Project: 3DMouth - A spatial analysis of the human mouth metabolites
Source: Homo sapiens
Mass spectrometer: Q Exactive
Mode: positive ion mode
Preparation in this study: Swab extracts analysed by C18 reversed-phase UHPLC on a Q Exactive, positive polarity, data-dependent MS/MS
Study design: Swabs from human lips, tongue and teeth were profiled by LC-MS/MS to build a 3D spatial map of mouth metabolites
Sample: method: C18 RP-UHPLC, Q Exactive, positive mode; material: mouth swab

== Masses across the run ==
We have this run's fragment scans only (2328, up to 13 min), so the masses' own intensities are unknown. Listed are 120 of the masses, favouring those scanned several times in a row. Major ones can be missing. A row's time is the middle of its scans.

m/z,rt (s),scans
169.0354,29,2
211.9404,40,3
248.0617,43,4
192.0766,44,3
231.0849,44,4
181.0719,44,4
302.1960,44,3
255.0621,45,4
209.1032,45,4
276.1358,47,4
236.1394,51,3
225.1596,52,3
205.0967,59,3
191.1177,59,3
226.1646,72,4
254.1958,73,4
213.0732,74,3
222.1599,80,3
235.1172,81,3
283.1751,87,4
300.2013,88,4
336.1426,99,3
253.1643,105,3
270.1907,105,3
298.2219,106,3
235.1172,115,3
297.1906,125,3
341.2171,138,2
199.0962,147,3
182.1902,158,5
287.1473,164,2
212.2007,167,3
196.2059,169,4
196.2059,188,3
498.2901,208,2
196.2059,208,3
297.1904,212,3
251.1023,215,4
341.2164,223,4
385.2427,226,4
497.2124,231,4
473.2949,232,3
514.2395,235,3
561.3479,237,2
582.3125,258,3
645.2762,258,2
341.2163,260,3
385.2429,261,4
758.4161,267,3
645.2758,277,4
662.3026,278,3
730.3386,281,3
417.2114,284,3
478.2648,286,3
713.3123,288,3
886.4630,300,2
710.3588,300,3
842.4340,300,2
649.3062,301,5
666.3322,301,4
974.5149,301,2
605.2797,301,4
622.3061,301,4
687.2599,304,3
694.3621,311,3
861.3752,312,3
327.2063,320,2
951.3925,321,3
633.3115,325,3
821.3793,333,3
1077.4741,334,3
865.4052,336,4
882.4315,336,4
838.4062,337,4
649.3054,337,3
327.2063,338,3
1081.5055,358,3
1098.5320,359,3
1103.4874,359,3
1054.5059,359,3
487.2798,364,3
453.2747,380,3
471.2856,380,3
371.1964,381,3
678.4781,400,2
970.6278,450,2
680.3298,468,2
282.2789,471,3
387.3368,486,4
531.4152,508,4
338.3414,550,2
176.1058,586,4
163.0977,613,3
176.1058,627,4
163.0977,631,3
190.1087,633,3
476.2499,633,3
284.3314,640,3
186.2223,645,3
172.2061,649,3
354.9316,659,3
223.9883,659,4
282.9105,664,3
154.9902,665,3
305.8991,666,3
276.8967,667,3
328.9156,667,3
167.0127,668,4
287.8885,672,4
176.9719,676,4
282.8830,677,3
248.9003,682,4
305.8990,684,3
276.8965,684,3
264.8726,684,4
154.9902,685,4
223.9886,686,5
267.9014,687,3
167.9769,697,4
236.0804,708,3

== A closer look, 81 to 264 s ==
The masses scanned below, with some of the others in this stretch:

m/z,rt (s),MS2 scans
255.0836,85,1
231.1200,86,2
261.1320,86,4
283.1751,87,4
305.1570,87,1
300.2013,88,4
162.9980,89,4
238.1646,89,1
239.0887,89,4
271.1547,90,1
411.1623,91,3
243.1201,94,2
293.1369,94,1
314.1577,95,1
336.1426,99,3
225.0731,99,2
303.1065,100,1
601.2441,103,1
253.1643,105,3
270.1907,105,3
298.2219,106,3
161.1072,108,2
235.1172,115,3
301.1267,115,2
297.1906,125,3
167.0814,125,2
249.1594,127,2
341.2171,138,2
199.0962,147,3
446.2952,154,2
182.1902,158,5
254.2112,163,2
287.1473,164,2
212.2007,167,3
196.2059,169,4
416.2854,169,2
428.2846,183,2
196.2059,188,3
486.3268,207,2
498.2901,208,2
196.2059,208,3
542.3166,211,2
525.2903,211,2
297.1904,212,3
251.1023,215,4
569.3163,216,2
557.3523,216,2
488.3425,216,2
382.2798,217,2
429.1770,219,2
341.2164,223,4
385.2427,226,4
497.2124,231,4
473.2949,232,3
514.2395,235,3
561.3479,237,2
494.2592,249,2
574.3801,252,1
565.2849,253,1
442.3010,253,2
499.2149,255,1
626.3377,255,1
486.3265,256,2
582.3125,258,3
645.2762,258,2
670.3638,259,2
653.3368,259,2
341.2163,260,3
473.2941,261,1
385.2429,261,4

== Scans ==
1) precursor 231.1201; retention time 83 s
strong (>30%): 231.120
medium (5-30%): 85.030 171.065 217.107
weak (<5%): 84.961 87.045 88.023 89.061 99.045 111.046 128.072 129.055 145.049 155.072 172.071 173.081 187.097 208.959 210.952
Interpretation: Best ion formula, uncertain: C9H20NaO5+. A better scan would help confirm this. Estimated probability 0.88.
Peaks:
  231.120 C9H20NaO5+ precursor
  217.107 C8H18NaO5+ (CH2 lost)
  171.065 C6H12NaO4+ (C3H8O lost)
  129.055 C6H9O3+
  111.046 C6H7O2+
  99.045 C5H7O2+
  89.061 C4H9O2+
  87.045 C4H7O2+
  85.030 C4H5O2+
Candidates for C9H20O5 [M+Na]+, with the chance of each:
  COCCOCCOCCOCCO 0.26
  not listed 0.74

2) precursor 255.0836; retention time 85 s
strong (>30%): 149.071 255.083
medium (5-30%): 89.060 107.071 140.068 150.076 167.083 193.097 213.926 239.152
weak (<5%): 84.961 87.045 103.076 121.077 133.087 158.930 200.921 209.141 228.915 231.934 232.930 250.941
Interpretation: Best ion formula, uncertain: C10H16NaO6+. This ion alone may not settle the call. Some main peaks are unassigned, so the spectrum may be mixed.

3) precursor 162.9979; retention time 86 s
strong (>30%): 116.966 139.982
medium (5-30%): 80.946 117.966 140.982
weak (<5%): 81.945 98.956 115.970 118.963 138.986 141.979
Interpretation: Likely inorganic or metal-containing ion. Estimated probability 0.80.

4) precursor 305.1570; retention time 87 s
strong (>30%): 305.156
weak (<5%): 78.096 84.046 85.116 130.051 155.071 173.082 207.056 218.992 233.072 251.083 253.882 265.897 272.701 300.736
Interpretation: Best ion formula, uncertain: C12H26NaO7+. A better scan would help confirm this.

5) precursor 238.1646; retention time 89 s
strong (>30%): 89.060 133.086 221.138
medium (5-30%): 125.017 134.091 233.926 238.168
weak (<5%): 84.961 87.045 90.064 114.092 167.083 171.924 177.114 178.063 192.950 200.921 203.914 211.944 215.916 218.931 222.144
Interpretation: Tentatively 15-Crown-5, C1COCCOCCOCCOCCO1 (C10H20O5, [M+NH4]+). Estimated probability 0.59.
Peaks:
  221.138 C10H21O5+ (NH3 lost)
  89.060 C4H9O2+
Candidates, with the chance of each:
  15-Crown-5, C1COCCOCCOCCOCCO1 as [M+NH4]+ 0.59
  2-[2-[2-[2-(2-aminoethoxy)ethoxy]ethoxy]ethoxy]ethanol, NCCOCCOCCOCCOCCO as [M+H]+ 0.05
  not listed 0.36

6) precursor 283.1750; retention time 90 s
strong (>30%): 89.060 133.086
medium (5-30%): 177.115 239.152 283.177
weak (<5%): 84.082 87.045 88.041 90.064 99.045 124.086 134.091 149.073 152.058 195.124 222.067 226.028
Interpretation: Level 2: Hexaethylene glycol | C12H26O7 | [M+H]+ | OCCOCCOCCOCCOCCOCCO No standard was run, so an isomer is possible.
Peaks:
  283.177 C12H27O7+ precursor
  195.124 C8H19O5+ (piece *OCCOCCOCCOCCO)
  177.115 C8H17O4+ (piece *CCOCCOCCOCCO)
  89.060 C4H9O2+ (piece *CCOCCO)
  87.045 C4H7O2+

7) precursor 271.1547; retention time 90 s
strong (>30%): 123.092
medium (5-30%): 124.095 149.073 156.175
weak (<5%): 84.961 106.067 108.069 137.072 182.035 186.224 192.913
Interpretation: Best ion formula, uncertain: C15H19N4O+. Estimated probability 0.70.
Peaks:
  149.073 C8H9N2O+
  123.092 C7H11N2+
Candidates for C15H18N4O [M+H]+, with the chance of each:
  1,3-bis(5-amino-2-methylphenyl)urea, Cc1ccc(N)cc1NC(=O)Nc1cc(N)ccc1C 0.45
  1,3-bis(3-amino-4-methylphenyl)urea, Cc1ccc(NC(=O)Nc2ccc(C)c(N)c2)cc1N 0.05
  1,3-bis(3-amino-2-methylphenyl)urea, Cc1c(N)cccc1NC(=O)Nc1cccc(N)c1C 0.03
  not listed 0.47

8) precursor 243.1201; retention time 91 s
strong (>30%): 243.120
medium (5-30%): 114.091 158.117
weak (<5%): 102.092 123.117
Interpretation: Comes out with scan 5, and together they fit one molecule, C10H20O5, as [M+NH4]+ there and [M+Na]+ here. The ion is then C10H20NaO5+.

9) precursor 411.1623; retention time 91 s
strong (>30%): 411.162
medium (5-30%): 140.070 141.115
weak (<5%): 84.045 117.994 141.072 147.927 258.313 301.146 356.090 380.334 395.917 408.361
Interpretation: Ion formula C18H28NaO9+; adduct and structure open. This ion alone may not settle the call.

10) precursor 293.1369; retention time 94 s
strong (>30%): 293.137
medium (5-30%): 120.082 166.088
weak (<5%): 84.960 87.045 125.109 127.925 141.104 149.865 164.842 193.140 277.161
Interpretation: Best ion formula, uncertain: C12H17N6O3+. This ion alone may not settle the call. Estimated probability 0.58.
Peaks:
  293.137 C12H17N6O3+ precursor
  166.088 C9H12NO2+
  141.104 C7H13N2O+
  125.109 C7H13N2+
  120.082 C8H10N+
  87.045 C4H7O2+

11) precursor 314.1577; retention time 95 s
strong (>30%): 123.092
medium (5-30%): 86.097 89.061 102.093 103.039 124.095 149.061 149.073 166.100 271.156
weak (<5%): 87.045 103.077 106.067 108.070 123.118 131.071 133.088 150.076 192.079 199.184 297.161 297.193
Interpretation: Best ion formula, uncertain: C16H20N5O2+. This ion alone may not settle the call. Estimated probability 0.67.
Peaks:
  271.156 C15H19N4O+ (HNCO lost)
  149.073 C8H9N2O+
  149.061 C9H9O2+
  123.092 C7H11N2+
  102.093 C5H12NO+
  87.045 C4H7O2+
  86.097 C5H12N+

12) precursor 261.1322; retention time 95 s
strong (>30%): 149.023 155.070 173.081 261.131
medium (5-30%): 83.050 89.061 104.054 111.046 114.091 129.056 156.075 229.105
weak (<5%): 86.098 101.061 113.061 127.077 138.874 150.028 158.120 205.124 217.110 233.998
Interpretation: Probably not a sample metabolite as such: magnesium adduct ion, MgC12H19N3O2+. Estimated probability 0.65.

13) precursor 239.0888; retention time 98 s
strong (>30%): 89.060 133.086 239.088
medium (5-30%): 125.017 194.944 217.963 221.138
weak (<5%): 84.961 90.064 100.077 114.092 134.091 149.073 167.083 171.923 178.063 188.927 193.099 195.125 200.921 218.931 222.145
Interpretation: Tentatively Lactone G (AA-DEG), O=C1CCCCC(=O)OCCOCCO1 (C10H16O5, [M+Na]+). This ion alone may not settle the call. Estimated probability 0.58.
Peaks:
  239.088 C10H16NaO5+ precursor
  89.060 C4H9O2+

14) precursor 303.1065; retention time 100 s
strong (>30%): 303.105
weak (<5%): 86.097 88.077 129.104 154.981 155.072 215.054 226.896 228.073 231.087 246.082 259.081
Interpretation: Neutral losses: C2H5NO2 to 228.073. By mass alone: 88.077 C4H10NO+, 86.097 C5H12N+. Often a marker: 86.097 (leucine or isoleucine immonium); isomers are possible. No formula scored well. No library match.

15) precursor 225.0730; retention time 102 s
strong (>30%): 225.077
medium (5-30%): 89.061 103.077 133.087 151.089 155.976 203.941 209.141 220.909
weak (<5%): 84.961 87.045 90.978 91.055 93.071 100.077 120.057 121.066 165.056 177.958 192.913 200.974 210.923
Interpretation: Ion formula C9H14NaO5+; adduct and structure open. This ion alone may not settle the call.

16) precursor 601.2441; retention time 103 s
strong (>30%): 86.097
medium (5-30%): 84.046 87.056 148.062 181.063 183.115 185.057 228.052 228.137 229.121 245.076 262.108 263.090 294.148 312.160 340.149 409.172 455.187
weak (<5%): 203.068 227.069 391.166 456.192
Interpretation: Likely formula C24H36N6O12 ([M+H]+, ion C24H37N6O12+). Estimated probability 0.85.
Peaks:
  181.063 C8H9N2O3+
  87.056 C3H7N2O+
  86.097 C5H12N+
  84.046 C4H6NO+
Candidates for C24H36N6O12 [M+H]+, with the chance of each:
  CC(C)CC(NC(=O)C(CC(=O)O)NC(=O)C1CCC(=O)N1)C(=O)NC(CC(N)=O)C(=O)NC(CCC(=O)O)C(=O)O (in silico) 0.16
  not listed 0.84

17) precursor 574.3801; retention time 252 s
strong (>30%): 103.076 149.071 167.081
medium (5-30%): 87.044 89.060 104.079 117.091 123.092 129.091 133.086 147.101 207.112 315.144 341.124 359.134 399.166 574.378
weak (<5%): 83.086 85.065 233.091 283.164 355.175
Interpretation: Likely formula C26H52O12 ([M+NH4]+, ion C26H56NO12+). Estimated probability 0.96.
Peaks:
  574.378 C26H56NO12+ precursor
  315.144 C15H23O7+
  147.101 C7H15O3+
  129.091 C7H13O2+
  117.091 C6H13O2+
  103.076 C5H11O2+
  89.060 C4H9O2+
  87.044 C4H7O2+
  85.065 C5H9O+
Candidates for C26H52O12 [M+NH4]+, with the chance of each:
  C=CCOCCOCCOCCOCCOCCOCCOCCOCCOCCOCCOCCOC 0.09
  COCCOCCOCCOCCOCCOCCOCCOCCOCCOCCOC1CCCCO1 0.03
  not listed 0.88

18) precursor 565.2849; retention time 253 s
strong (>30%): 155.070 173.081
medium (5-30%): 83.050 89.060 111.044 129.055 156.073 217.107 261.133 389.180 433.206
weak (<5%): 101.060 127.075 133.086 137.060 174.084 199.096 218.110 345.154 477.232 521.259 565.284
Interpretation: Likely formula C26H44O13 ([M+H]+, ion C26H45O13+). Estimated probability 0.92.
Peaks:
  565.284 C26H45O13+ precursor
  433.206 C20H33O10+
  389.180 C18H29O9+
  261.133 C12H21O6+
  217.107 C10H17O5+
  173.081 C8H13O4+
  137.060 C8H9O2+
  129.055 C6H9O3+
  127.075 C7H11O2+
  111.044 C6H7O2+
  89.060 C4H9O2+
  83.050 C5H7O+

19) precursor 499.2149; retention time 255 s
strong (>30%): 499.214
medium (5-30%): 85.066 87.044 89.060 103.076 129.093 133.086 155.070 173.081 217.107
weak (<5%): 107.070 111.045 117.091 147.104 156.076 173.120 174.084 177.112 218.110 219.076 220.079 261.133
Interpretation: Likely formula C22H36O11 ([M+Na]+, ion C22H36NaO11+). Estimated probability 0.91. Likely class: Carboxylic acids and derivatives. This ion alone may not settle the call.
Peaks:
  499.214 C22H36NaO11+ precursor
  177.112 C8H17O4+
  173.120 C9H17O3+
  147.104 C7H15O3+
  129.093 C7H13O2+
  117.091 C6H13O2+
  111.045 C6H7O2+
  107.070 C4H11O3+
  103.076 C5H11O2+
  89.060 C4H9O2+
  87.044 C4H7O2+
  85.066 C5H9O+

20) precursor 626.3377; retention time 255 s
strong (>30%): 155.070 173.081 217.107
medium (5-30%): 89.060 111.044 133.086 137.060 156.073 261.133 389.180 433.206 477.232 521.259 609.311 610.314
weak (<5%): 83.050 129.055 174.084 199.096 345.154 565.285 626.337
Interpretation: Likely formula C28H48O14 ([M+NH4]+, ion C28H52NO14+). Estimated probability 0.93.
Peaks:
  626.337 C28H52NO14+ precursor
  609.311 C28H49O14+ (NH3 lost)
  521.259 C24H41O12+
  477.232 C22H37O11+
  433.206 C20H33O10+
  389.180 C18H29O9+
  261.133 C12H21O6+
  217.107 C10H17O5+
  199.096 C10H15O4+
  173.081 C8H13O4+
  137.060 C8H9O2+
  111.044 C6H7O2+
  89.060 C4H9O2+
  83.050 C5H7O+

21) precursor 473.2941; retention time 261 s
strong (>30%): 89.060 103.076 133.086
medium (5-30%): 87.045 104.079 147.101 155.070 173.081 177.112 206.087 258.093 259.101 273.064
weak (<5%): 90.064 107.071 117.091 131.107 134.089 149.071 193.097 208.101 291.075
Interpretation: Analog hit: undecaethylene glycol | OCCOCCOCCOCCOCCOCCOCCOCCOCCOCCOCCO | [M+H]+ | delta -30.0106 | -CH2O. 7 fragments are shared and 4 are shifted. Formula C21H44O11, [M+H]+. The scaffold is a hypothesis.
Peaks:
  177.112 C8H17O4+
  147.101 C7H15O3+
  117.091 C6H13O2+
  107.071 C4H11O3+
  103.076 C5H11O2+
  89.060 C4H9O2+
  87.045 C4H7O2+

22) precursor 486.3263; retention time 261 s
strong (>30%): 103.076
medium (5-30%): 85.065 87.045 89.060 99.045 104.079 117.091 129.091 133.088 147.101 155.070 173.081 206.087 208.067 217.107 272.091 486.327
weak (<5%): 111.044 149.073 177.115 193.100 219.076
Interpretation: Likely formula C22H44O10 ([M+NH4]+, ion C22H48NO10+). Estimated probability 0.97.
Peaks:
  486.327 C22H48NO10+ precursor
  217.107 C10H17O5+
  193.100 C15H13+
  173.081 C8H13O4+
  147.101 C7H15O3+
  129.091 C7H13O2+
  117.091 C6H13O2+
  103.076 C5H11O2+
  99.045 C5H7O2+
  89.060 C4H9O2+
  87.045 C4H7O2+
  85.065 C5H9O+

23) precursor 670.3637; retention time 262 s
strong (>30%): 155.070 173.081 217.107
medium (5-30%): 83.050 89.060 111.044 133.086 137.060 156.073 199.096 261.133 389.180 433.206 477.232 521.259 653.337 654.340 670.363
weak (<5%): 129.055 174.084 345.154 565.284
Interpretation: Likely formula C30H52O15 ([M+NH4]+, ion C30H56NO15+). Estimated probability 0.93. Likely class: Carboxylic acids and derivatives.
Peaks:
  670.363 C30H56NO15+ precursor
  653.337 C30H53O15+ (NH3 lost)
  565.284 C26H45O13+
  521.259 C24H41O12+
  477.232 C22H37O11+
  433.206 C20H33O10+
  389.180 C18H29O9+
  345.154 C16H25O8+
  261.133 C12H21O6+
  217.107 C10H17O5+
  199.096 C10H15O4+
  173.081 C8H13O4+
  137.060 C8H9O2+
  129.055 C6H9O3+
  111.044 C6H7O2+
  89.060 C4H9O2+
  83.050 C5H7O+

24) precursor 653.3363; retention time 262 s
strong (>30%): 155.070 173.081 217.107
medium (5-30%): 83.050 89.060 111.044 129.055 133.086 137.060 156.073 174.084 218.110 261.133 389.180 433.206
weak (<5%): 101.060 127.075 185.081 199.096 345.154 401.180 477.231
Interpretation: Comes out with scan 23, and the two masses fit one molecule, C30H52O15, as [M+NH4]+ there and [M+H]+ here. The ion is then C30H53O15+.
Peaks:
  433.206 C20H33O10+
  401.180 C19H29O9+
  389.180 C18H29O9+
  261.133 C12H21O6+
  217.107 C10H17O5+
  199.096 C10H15O4+
  173.081 C8H13O4+
  137.060 C8H9O2+
  129.055 C6H9O3+
  127.075 C7H11O2+
  111.044 C6H7O2+
  89.060 C4H9O2+
  83.050 C5H7O+

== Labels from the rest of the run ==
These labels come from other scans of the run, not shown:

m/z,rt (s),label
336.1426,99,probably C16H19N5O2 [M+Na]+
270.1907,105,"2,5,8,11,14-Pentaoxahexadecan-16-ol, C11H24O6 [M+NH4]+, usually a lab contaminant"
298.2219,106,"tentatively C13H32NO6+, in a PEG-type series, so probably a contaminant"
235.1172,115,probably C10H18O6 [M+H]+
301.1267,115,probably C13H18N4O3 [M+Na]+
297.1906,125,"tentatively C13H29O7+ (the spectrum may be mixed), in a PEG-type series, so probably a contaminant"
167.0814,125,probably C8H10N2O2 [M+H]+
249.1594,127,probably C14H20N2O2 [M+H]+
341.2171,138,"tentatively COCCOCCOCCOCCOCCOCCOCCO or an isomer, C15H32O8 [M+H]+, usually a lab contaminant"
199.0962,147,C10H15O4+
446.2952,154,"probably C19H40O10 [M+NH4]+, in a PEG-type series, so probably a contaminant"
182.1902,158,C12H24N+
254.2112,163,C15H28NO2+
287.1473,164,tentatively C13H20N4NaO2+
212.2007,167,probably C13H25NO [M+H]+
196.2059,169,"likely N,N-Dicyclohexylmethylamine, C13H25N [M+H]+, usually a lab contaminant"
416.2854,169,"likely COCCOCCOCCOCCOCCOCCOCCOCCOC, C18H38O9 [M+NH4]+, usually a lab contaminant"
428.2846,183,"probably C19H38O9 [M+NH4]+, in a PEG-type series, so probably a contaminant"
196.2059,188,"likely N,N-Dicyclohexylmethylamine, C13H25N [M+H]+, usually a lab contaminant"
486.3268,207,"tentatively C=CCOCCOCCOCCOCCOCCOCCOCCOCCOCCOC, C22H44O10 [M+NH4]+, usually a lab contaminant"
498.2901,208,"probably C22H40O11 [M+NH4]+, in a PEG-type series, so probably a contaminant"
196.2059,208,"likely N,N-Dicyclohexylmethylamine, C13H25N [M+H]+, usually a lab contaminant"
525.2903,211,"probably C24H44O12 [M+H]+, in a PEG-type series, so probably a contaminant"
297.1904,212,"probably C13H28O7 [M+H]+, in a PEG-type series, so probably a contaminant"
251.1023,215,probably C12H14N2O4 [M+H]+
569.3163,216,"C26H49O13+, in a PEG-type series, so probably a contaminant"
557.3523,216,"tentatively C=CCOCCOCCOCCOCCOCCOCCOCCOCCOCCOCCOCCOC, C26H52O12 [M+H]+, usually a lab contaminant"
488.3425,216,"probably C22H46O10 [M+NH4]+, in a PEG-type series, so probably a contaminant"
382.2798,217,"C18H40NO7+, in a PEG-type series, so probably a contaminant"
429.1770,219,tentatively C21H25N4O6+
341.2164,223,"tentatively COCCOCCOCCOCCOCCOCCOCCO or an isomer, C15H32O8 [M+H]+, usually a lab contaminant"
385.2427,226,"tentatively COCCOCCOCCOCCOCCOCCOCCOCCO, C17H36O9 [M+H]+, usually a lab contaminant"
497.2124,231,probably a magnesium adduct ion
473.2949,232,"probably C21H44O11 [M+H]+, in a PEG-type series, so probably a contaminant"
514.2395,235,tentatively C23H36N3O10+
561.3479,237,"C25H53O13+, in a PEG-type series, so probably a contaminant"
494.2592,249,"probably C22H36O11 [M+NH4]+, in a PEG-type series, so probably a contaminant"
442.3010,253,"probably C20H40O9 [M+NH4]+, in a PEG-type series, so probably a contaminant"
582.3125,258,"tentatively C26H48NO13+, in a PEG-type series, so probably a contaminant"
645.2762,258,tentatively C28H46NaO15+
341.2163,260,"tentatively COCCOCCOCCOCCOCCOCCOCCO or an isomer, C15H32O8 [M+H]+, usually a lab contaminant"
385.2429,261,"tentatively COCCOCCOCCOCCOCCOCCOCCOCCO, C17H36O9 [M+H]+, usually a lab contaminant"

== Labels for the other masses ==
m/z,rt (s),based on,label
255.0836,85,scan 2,tentatively C10H16NaO6+ (the spectrum may be mixed)
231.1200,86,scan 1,tentatively C9H20NaO5+
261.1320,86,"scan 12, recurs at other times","probably a magnesium adduct ion (perhaps background, or a peak's tail)"
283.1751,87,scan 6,"putatively Hexaethylene glycol, C12H26O7 [M+H]+, usually a lab contaminant"
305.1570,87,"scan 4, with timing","probably [M+Na]+ of the molecule that gives 283.1751 (putatively Hexaethylene glycol), usually a lab contaminant"
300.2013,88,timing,"probably [M+NH4]+ of the molecule that gives 283.1751 (putatively Hexaethylene glycol), usually a lab contaminant"
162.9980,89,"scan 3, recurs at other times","probably an inorganic or metal-containing ion (perhaps background, or a peak's tail)"
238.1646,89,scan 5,"tentatively 15-Crown-5, C10H20O5 [M+NH4]+, usually a lab contaminant"
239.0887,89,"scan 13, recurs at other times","tentatively Lactone G (AA-DEG), C10H16O5 [M+Na]+, usually a lab contaminant (perhaps background, or a peak's tail)"
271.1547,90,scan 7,tentatively C15H19N4O+
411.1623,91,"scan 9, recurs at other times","probably C18H28NaO9+ (perhaps background, or a peak's tail)"
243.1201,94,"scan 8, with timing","probably [M+Na]+ of the molecule that gives 238.1646 (tentatively 15-Crown-5), usually a lab contaminant"
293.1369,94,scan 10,tentatively C12H17N6O3+
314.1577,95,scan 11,tentatively C16H20N5O2+
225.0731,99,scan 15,probably C9H14NaO5+
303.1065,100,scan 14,unassigned
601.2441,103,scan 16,probably C24H36N6O12 [M+H]+
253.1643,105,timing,"probably [M+H]+ of the molecule that gives 270.1907 (2,5,8,11,14-Pentaoxahexadecan-16-ol), usually a lab contaminant"
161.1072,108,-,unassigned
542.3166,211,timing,"probably [M+NH4]+ of the molecule that gives 525.2903 (C24H44O12), in a PEG-type series, so probably a contaminant"
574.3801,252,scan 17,"probably C26H52O12 [M+NH4]+, in a PEG-type series, so probably a contaminant"
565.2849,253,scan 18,"probably C26H44O13 [M+H]+, in a PEG-type series, so probably a contaminant"
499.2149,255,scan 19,probably C22H36O11 [M+Na]+
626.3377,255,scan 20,"probably C28H48O14 [M+NH4]+, in a PEG-type series, so probably a contaminant"
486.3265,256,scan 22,"probably C22H44O10 [M+NH4]+, in a PEG-type series, so probably a contaminant"
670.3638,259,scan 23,"probably C30H52O15 [M+NH4]+, in a PEG-type series, so probably a contaminant"
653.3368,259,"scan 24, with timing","probably [M+H]+ of the molecule that gives 670.3638 (C30H52O15), in a PEG-type series, so probably a contaminant"
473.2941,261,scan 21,probably C21H44O11 [M+H]+

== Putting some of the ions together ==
- At 87 s, 3 masses probably come from one molecule, putatively Hexaethylene glycol (C12H26O7), usually a lab contaminant: 283.1751 [M+H]+, 305.1570 [M+Na]+ and 300.2013 [M+NH4]+.
- At 89 s, 2 masses probably come from one molecule, tentatively 15-Crown-5 (C10H20O5), usually a lab contaminant: 238.1646 [M+NH4]+ and 243.1201 [M+Na]+.
- At 105 s, 2 masses probably come from one molecule, 2,5,8,11,14-Pentaoxahexadecan-16-ol (C11H24O6), usually a lab contaminant: 270.1907 [M+NH4]+ and 253.1643 [M+H]+.
- At 211 s, 2 masses probably come from one molecule, C24H44O12, in a PEG-type series, so probably a contaminant: 525.2903 [M+H]+ and 542.3166 [M+NH4]+.
- At 259 s, 2 masses probably come from one molecule, C30H52O15, in a PEG-type series, so probably a contaminant: 670.3638 [M+NH4]+ and 653.3368 [M+H]+.